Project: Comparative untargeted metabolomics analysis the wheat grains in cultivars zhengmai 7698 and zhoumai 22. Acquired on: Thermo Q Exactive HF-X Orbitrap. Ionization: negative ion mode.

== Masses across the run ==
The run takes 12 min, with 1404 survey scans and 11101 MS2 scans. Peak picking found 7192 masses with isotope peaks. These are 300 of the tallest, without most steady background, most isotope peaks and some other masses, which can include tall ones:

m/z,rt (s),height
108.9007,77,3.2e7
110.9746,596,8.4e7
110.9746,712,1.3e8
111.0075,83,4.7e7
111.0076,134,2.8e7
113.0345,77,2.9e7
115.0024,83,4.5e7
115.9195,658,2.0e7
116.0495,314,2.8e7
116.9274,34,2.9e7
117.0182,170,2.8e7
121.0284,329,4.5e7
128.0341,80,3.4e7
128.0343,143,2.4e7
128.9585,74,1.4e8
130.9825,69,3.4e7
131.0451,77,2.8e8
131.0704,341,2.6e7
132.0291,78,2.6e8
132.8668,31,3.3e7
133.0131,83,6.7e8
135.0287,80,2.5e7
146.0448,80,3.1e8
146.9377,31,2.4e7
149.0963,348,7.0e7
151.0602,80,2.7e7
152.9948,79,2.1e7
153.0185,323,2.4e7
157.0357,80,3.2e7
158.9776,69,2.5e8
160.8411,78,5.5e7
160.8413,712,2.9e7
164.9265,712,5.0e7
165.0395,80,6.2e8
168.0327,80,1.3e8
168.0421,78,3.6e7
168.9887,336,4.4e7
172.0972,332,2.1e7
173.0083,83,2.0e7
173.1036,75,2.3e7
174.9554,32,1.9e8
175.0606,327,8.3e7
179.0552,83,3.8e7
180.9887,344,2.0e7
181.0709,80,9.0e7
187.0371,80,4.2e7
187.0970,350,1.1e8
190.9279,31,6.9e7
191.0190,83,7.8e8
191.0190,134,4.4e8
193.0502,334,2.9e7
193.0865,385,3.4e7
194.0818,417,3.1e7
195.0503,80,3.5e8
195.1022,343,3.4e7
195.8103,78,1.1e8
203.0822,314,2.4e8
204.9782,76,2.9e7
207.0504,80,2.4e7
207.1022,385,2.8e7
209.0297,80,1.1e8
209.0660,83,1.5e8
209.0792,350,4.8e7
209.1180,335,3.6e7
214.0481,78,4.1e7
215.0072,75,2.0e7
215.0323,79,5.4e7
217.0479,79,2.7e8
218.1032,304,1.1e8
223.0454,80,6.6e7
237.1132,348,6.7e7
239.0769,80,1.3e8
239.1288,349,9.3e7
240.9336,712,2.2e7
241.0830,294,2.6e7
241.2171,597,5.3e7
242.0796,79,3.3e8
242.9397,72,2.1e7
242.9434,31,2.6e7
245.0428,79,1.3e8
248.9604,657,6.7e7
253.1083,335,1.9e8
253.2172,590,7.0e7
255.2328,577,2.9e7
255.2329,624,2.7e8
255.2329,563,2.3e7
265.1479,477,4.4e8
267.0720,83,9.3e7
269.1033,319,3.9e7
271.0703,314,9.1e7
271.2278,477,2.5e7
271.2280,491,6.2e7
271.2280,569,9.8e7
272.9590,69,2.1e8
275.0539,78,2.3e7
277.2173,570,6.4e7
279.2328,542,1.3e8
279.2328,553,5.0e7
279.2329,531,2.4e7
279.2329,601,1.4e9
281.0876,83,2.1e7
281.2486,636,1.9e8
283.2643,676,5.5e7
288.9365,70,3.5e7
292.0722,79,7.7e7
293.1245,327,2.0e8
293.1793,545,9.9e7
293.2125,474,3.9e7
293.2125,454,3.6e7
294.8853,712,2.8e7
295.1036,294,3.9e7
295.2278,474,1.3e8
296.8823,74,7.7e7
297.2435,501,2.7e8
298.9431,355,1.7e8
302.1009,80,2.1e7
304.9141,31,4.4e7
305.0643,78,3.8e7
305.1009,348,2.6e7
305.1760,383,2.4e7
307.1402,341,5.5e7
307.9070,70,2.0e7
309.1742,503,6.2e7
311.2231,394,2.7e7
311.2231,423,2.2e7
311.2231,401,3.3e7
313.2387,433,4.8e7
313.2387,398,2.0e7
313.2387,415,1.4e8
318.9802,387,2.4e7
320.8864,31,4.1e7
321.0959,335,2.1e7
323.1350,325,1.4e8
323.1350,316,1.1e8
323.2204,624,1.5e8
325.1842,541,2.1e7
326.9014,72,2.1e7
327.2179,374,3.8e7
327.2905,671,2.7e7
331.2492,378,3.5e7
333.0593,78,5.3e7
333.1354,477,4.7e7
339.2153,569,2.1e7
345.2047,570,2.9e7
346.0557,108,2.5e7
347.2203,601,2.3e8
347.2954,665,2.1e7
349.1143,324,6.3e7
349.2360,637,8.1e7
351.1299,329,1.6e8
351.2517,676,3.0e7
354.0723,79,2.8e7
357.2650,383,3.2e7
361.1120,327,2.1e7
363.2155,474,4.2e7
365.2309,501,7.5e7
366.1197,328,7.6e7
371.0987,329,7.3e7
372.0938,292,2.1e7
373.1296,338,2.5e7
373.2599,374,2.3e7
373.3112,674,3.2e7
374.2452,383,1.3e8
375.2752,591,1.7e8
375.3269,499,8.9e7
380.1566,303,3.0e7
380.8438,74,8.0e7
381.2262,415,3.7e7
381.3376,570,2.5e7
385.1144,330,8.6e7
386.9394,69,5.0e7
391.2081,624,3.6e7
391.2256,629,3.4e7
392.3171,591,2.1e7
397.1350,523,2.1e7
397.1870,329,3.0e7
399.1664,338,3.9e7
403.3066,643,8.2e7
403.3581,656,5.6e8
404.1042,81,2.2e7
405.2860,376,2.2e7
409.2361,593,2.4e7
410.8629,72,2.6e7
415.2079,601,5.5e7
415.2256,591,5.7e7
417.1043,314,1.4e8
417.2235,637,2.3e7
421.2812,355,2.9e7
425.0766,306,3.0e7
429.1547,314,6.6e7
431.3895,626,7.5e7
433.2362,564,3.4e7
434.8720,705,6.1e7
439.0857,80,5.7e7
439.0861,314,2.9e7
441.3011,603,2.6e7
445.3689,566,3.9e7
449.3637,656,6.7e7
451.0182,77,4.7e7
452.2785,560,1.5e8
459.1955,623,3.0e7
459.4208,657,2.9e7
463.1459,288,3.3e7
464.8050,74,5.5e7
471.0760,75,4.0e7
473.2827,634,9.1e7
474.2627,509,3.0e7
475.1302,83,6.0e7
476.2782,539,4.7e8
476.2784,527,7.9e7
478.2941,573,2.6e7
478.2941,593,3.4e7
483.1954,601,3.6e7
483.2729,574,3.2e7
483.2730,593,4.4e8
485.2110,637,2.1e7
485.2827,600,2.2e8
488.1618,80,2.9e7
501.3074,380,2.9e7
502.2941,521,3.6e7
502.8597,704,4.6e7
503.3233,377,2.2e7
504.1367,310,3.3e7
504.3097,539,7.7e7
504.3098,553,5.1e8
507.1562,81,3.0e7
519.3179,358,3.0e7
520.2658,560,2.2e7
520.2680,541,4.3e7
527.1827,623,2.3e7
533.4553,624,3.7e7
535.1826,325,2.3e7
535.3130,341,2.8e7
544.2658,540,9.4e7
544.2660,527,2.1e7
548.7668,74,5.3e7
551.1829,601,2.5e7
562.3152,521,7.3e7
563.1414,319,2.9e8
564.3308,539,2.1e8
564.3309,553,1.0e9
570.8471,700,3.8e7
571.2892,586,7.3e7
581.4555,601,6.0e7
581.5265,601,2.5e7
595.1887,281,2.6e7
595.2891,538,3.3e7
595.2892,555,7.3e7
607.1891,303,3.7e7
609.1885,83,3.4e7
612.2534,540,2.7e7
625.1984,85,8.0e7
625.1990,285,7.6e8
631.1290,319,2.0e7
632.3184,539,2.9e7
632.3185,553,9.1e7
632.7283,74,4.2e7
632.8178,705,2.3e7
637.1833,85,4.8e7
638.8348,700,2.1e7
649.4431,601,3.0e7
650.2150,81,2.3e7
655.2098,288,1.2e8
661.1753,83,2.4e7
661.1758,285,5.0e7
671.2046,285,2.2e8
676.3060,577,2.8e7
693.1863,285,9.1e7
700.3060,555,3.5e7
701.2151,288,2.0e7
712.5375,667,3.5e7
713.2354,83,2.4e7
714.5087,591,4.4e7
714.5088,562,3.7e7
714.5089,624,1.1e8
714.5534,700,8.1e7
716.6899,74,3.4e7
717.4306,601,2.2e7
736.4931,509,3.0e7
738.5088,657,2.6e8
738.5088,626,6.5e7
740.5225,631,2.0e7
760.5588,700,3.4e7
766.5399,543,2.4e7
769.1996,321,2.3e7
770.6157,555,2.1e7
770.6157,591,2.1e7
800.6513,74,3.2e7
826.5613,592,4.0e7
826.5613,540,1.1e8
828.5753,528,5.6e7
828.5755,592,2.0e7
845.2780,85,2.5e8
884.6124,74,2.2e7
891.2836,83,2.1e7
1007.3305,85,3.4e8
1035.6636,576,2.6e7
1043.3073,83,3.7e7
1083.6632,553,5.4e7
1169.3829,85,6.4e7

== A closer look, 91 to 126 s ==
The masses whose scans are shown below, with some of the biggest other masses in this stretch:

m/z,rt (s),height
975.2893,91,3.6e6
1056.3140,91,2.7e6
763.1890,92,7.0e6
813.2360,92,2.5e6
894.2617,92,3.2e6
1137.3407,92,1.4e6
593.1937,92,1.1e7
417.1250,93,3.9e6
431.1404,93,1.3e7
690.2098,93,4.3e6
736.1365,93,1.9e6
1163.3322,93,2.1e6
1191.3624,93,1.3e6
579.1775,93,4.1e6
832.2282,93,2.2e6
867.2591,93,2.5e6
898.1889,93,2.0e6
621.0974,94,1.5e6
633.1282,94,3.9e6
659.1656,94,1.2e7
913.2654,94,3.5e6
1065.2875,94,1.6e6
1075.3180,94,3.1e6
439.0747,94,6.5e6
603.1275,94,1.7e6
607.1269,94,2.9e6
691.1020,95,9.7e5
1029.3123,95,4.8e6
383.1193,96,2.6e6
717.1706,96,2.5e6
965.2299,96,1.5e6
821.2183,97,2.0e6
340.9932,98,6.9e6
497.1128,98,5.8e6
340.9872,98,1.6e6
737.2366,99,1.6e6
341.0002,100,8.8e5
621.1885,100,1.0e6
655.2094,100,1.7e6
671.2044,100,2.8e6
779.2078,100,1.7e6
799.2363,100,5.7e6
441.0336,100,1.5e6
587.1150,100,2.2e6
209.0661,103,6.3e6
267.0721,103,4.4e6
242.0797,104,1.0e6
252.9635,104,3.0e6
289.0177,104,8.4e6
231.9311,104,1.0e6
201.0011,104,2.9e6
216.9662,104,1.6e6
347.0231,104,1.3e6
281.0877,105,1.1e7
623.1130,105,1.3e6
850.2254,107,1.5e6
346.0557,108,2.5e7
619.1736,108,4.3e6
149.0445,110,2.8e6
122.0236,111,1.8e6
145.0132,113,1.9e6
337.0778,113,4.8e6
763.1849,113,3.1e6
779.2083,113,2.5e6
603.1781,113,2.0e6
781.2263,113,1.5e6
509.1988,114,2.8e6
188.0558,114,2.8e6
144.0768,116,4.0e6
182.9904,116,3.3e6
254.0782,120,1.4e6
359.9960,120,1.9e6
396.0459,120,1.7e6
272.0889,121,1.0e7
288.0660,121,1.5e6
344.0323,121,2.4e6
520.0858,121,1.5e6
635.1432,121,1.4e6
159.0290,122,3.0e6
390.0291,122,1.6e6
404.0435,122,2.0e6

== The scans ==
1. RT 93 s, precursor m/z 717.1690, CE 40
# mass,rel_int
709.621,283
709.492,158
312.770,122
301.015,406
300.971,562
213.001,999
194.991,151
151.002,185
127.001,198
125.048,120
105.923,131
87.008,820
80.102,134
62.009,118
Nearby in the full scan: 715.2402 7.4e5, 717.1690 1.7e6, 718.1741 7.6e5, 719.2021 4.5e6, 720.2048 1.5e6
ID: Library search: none. Ranked ion formulas (unconfirmed): C41H28F3N2O5S- 0.16.

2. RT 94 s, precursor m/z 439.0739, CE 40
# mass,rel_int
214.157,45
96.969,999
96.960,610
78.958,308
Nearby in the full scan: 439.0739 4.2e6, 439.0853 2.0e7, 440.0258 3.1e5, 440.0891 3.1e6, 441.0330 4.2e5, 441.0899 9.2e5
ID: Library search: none. Ranked ion formulas (unconfirmed): C19H20ClN2O6S- 0.09. The spectrum may be mixed.

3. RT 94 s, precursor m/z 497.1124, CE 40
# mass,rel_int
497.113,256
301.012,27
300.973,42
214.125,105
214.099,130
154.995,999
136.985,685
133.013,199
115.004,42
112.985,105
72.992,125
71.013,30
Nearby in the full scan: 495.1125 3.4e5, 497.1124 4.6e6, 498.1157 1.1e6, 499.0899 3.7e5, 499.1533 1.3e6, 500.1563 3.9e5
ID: Ion C16H26NaO16-, likely [M-H+HCOONa]- of C15H26O14; structure open. Another ion of the same compound would help confirm this.
Fragment ions:
  m/z 72.992 C2HO3-
  m/z 112.985 C2H2NaO4-
  m/z 115.004 C4H3O4-
  m/z 133.013 C4H5O5-
  m/z 136.985 C4H2NaO4-
  m/z 154.995 C4H4NaO5-
  m/z 214.099 C14H14O2-•
  m/z 497.113 C16H26NaO16- precursor

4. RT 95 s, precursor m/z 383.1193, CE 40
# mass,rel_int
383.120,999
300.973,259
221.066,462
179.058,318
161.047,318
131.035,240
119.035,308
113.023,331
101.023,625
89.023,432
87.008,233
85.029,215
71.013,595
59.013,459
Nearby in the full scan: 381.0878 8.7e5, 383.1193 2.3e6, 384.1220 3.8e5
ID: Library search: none. Ranked ion formulas (unconfirmed): C19H19N4O3S- 0.10. Losses from the precursor: C6H10O5 to 221.066, C12H20O10 to 59.013.

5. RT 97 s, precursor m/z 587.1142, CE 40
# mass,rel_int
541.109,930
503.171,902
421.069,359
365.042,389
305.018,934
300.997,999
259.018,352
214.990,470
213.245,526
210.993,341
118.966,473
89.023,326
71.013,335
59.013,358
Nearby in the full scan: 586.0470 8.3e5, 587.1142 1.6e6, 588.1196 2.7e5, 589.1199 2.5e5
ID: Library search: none. Formula: undetermined.

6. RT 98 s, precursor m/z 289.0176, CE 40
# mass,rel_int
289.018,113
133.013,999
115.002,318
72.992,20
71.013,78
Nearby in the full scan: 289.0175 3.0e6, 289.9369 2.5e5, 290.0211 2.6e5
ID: Best ion formula, uncertain: C10H9O10-.
Ranked candidates for C10H10O10 [M-H]-:
  O=CCC1(O)CC(=O)OC(C(=O)O)CC(=O)OOC1=O, p=0.10
  1,4,7,10,13-pentaoxacyclopentadecane-2,5,8,11,14-pentone, O=C1COC(=O)COC(=O)COC(=O)COC(=O)CO1, p=0.04
  other, p=0.86
Fragment ions:
  m/z 71.013 C3H3O2-
  m/z 115.002 C4H3O4-
  m/z 133.013 C4H5O5-
  m/z 289.018 C10H9O10- precursor

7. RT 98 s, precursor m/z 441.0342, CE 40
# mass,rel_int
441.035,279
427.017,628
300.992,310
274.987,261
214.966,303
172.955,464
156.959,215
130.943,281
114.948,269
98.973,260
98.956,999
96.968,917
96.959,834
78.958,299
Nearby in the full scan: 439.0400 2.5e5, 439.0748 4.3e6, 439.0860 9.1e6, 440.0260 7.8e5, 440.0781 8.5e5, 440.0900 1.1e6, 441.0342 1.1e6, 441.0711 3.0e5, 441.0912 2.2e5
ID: Reads as inorganic or metal-containing ion.

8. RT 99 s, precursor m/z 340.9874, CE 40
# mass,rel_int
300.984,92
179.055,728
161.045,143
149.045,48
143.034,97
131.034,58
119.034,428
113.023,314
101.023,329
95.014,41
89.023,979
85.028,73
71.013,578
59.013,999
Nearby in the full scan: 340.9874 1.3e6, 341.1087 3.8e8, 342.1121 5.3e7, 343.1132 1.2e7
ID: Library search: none. Formula: undetermined. The spectrum may be mixed.

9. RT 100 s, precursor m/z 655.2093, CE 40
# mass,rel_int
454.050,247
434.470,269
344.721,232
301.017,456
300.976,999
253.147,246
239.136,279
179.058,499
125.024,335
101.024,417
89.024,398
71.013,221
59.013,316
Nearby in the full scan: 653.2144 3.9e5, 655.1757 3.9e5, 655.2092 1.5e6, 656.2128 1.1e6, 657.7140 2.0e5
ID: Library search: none. Formula: undetermined.

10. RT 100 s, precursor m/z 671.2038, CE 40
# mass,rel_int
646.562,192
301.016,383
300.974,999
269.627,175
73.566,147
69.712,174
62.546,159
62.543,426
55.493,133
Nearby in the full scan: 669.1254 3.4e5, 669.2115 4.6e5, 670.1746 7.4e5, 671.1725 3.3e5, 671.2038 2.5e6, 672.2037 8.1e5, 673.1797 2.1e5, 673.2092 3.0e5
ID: Best ion formula, uncertain: C26H39O20-. Another ion of the same compound would help confirm this. Some main peaks are unassigned, so the spectrum may be mixed.

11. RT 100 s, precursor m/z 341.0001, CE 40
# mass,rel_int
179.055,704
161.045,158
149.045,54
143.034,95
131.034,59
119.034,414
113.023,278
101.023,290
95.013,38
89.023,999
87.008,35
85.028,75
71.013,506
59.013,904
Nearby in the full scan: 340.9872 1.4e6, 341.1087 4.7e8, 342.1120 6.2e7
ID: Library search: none. Formula: undetermined. The spectrum may be mixed.

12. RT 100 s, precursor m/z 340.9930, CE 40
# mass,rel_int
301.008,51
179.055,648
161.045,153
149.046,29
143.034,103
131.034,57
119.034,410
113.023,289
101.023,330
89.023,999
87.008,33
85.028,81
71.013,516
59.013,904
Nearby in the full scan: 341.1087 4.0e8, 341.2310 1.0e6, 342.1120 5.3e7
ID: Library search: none. Formula: undetermined. The spectrum may be mixed.

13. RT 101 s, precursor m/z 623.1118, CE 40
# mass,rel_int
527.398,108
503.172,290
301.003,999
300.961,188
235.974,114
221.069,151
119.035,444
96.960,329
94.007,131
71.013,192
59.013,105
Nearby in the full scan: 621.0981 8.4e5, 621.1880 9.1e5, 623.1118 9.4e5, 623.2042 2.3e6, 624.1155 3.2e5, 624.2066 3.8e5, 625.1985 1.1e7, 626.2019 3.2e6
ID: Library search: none. Formula: undetermined. The spectrum may be mixed.

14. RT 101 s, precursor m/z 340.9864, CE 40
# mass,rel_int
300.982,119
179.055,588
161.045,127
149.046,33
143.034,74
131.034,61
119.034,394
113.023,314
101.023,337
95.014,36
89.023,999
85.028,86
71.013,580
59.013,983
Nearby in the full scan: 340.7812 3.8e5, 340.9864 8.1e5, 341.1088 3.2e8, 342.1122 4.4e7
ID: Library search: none. Formula: undetermined. The spectrum may be mixed.

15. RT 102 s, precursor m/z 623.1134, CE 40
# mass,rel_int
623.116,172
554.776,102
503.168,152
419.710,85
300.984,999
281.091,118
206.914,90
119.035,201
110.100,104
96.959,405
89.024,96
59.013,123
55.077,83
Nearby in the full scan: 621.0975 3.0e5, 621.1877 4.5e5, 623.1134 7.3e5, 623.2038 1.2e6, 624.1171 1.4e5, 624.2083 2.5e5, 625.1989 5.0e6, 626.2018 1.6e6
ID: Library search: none. Formula: undetermined. The spectrum may be mixed.

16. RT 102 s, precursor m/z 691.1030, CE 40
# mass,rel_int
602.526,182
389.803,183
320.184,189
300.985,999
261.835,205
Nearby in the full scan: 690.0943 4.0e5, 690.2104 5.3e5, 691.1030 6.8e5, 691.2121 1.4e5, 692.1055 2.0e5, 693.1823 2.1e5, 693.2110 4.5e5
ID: Reads as inorganic or metal-containing ion.

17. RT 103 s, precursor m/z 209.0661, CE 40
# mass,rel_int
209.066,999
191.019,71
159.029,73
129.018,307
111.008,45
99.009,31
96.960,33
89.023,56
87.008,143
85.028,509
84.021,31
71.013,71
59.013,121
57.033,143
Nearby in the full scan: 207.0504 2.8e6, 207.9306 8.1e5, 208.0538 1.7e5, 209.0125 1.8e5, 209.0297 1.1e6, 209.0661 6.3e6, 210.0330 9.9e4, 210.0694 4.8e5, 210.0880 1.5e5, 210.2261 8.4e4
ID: The ion is C7H13O7-.
Fragment ions:
  m/z 57.033 C3H5O-
  m/z 59.013 C2H3O2-
  m/z 71.013 C3H3O2-
  m/z 85.028 C4H5O2-
  m/z 87.008 C3H3O3-
  m/z 89.023 C3H5O3-
  m/z 99.009 C4H3O3-
  m/z 111.008 C5H3O3-
  m/z 129.018 C5H5O4-
  m/z 159.029 C6H7O5-
  m/z 209.066 C7H13O7- precursor

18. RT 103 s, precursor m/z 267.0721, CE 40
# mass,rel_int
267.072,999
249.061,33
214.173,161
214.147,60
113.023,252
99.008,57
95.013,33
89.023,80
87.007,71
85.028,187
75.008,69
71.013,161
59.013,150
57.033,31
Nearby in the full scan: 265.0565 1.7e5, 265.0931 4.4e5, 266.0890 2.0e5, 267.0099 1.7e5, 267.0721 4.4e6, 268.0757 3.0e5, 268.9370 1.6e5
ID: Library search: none. Formula: undetermined. Losses from the precursor: C6H12O6 to 87.007.

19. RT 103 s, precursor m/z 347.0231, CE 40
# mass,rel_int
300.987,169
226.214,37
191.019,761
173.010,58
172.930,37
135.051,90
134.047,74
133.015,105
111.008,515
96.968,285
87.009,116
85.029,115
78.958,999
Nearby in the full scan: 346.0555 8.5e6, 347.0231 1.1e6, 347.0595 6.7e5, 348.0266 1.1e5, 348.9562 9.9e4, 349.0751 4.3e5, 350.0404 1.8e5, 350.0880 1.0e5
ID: Reads as magnesium adduct ion (MgC8H16O11Cl-).

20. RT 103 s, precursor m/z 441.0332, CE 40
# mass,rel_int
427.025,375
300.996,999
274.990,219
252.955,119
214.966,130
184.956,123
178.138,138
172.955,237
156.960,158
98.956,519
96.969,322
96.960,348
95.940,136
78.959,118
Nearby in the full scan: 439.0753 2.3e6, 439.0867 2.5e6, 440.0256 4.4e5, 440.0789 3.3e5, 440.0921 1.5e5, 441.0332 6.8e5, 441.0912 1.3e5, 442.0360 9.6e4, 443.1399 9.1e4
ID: Reads as inorganic or metal-containing ion.

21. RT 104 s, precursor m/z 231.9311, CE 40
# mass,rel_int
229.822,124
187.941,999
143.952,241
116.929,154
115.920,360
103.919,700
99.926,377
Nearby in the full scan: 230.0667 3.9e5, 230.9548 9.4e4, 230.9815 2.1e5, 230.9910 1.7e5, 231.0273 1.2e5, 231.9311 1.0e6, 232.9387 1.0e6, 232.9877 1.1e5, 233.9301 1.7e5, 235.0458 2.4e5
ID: Reads as inorganic or metal-containing ion.

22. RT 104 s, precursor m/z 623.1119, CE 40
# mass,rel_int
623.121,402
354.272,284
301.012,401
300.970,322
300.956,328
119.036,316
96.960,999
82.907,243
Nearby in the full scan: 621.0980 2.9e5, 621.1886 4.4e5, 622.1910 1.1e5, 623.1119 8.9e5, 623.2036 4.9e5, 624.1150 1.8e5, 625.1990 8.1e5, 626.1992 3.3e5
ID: Reads as inorganic or metal-containing ion.

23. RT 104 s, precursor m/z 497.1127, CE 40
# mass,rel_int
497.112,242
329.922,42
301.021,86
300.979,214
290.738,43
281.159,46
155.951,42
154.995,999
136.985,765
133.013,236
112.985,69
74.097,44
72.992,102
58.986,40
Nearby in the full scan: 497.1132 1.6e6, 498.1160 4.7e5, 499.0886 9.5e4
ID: Best ion formula, uncertain: C16H26NaO16-. Another ion of the same compound would help confirm this.
Fragment ions:
  m/z 72.992 C2HO3-
  m/z 112.985 C2H2NaO4-
  m/z 133.013 C4H5O5-
  m/z 136.985 C4H2NaO4-
  m/z 154.995 C4H4NaO5-
  m/z 281.159 C12H25O7-
  m/z 497.112 C16H26NaO16- precursor

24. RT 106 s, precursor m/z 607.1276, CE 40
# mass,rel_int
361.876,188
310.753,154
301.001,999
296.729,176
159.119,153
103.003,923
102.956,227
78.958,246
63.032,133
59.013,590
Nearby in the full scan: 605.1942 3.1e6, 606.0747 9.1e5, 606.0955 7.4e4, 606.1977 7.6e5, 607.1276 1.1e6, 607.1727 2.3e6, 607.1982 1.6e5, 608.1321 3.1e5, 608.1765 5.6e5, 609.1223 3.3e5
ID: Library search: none. Formula: undetermined. The spectrum may be mixed.

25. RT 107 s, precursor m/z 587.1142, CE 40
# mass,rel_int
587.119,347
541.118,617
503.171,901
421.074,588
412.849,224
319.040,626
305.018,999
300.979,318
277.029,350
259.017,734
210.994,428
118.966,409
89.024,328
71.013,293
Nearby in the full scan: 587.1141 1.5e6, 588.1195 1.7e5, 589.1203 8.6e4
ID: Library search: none. Formula: undetermined.

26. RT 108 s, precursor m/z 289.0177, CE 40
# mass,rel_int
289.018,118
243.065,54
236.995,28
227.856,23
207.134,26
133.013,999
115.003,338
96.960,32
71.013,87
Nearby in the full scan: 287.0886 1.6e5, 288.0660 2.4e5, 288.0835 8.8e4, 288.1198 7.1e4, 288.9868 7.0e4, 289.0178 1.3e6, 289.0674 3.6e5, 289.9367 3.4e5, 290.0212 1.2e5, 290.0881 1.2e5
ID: Best ion formula, uncertain: C10H9O10-.
Ranked candidates for C10H10O10 [M-H]-:
  O=CCC1(O)CC(=O)OC(C(=O)O)CC(=O)OOC1=O, p=0.10
  1,4,7,10,13-pentaoxacyclopentadecane-2,5,8,11,14-pentone, O=C1COC(=O)COC(=O)COC(=O)COC(=O)CO1, p=0.04
  other, p=0.86
Fragment ions:
  m/z 71.013 C3H3O2-
  m/z 115.003 C4H3O4-
  m/z 133.013 C4H5O5-
  m/z 289.018 C10H9O10- precursor

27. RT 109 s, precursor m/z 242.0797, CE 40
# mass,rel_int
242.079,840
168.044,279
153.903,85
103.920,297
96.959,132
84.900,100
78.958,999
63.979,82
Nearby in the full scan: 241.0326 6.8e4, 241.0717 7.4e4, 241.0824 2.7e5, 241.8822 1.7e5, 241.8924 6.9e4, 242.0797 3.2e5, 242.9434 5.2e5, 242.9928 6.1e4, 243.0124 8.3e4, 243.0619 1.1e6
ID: The ion is C7H17NO6P-. This scan alone may not settle the call.
Fragment ions:
  m/z 78.958 O3P-
  m/z 242.079 C7H17NO6P- precursor

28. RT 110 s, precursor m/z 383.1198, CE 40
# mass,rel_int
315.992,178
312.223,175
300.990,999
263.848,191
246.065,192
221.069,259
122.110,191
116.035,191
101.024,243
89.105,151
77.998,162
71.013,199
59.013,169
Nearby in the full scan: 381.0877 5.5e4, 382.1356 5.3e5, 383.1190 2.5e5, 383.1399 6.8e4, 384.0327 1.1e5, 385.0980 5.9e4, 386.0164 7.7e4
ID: Best ion formula, uncertain: C14H23O12-. Another ion of the same compound would help confirm this. Some main peaks are unassigned, so the spectrum may be mixed.

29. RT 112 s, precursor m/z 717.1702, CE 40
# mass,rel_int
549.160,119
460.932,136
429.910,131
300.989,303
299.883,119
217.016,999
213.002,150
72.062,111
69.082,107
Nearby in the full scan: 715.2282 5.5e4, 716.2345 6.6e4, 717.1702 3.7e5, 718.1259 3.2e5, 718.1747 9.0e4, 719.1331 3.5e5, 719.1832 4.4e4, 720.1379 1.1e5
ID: Best ion formula, uncertain: C24H36F3O21-. Another ion of the same compound would help confirm this.
Fragment ions:
  m/z 213.002 C8H5O7-
  m/z 217.016 C5H7F2O7-

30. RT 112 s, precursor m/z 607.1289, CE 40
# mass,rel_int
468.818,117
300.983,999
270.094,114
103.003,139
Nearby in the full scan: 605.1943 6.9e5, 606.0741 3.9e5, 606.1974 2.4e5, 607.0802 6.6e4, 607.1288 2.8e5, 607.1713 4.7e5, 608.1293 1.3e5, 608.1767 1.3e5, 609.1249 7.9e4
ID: Reads as inorganic or metal-containing ion. The spectrum may be mixed.

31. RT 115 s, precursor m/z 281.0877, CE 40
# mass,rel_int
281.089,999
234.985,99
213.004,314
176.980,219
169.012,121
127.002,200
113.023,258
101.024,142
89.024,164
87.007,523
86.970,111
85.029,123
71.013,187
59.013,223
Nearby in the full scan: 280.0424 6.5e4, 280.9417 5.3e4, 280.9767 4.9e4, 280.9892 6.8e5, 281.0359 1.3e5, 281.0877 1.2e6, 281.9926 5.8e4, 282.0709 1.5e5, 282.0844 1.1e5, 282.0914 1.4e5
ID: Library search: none. Formula: undetermined. Losses from the precursor: C6H12O6 to 101.024.

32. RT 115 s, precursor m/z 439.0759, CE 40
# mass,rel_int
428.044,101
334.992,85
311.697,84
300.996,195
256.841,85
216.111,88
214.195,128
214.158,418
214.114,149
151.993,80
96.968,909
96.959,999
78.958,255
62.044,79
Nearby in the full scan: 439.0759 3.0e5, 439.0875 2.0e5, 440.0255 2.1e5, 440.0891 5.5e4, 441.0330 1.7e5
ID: Reads as inorganic or metal-containing ion. This scan alone may not settle the call.

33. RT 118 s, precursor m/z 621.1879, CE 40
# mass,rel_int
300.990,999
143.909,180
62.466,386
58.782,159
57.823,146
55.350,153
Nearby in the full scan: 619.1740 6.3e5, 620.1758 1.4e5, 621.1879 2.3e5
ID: Best ion formula, uncertain: C22H37O20-. Another ion of the same compound would help confirm this. Some main peaks are unassigned, so the spectrum may be mixed.

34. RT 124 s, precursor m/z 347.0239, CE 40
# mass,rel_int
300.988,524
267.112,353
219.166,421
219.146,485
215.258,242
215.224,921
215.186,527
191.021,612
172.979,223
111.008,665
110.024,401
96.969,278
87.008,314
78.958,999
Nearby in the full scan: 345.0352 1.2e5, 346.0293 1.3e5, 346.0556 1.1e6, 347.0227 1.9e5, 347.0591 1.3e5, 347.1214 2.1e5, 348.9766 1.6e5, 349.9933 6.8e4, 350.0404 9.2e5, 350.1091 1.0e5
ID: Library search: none. Formula: undetermined. The spectrum may be mixed.

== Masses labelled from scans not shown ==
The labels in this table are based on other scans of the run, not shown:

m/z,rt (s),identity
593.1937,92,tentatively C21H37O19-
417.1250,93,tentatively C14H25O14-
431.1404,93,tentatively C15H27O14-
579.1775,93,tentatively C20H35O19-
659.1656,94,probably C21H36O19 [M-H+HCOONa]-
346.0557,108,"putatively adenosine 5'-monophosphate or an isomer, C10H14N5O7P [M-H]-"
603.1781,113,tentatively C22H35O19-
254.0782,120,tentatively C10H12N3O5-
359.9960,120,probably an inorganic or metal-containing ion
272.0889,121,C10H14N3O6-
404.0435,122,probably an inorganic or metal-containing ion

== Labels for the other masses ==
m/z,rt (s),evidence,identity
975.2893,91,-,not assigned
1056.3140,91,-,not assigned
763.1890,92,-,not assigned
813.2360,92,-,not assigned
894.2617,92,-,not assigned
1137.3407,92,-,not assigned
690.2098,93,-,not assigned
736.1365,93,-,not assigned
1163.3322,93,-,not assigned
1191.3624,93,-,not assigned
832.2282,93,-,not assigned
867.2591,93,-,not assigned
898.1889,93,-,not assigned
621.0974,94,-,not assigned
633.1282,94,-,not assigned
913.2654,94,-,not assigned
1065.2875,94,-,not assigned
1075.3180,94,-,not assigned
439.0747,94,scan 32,probably an inorganic or metal-containing ion
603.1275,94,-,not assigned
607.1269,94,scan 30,probably an inorganic or metal-containing ion
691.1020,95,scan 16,probably an inorganic or metal-containing ion
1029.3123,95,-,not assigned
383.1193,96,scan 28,tentatively C14H23O12- (the spectrum may be mixed)
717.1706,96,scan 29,tentatively C24H36F3O21-
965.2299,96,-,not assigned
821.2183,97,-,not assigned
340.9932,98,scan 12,not assigned
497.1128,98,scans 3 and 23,probably C15H26O14 [M-H+HCOONa]-
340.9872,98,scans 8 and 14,not assigned
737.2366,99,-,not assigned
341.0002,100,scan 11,not assigned
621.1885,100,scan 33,tentatively C22H37O20- (the spectrum may be mixed)
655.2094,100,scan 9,not assigned
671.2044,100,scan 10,tentatively C26H39O20- (the spectrum may be mixed)
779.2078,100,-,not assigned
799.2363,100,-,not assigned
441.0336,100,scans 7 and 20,probably an inorganic or metal-containing ion
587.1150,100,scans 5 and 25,not assigned
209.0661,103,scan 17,C7H13O7-
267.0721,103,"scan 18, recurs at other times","not assigned (perhaps background, or a peak's tail)"
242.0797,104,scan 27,probably C7H17NO6P-
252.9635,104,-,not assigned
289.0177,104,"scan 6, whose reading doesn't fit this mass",not assigned
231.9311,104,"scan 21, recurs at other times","probably an inorganic or metal-containing ion (perhaps background, or a peak's tail)"
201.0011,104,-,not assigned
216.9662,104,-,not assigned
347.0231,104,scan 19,probably a magnesium adduct ion
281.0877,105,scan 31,not assigned
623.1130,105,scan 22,probably an inorganic or metal-containing ion
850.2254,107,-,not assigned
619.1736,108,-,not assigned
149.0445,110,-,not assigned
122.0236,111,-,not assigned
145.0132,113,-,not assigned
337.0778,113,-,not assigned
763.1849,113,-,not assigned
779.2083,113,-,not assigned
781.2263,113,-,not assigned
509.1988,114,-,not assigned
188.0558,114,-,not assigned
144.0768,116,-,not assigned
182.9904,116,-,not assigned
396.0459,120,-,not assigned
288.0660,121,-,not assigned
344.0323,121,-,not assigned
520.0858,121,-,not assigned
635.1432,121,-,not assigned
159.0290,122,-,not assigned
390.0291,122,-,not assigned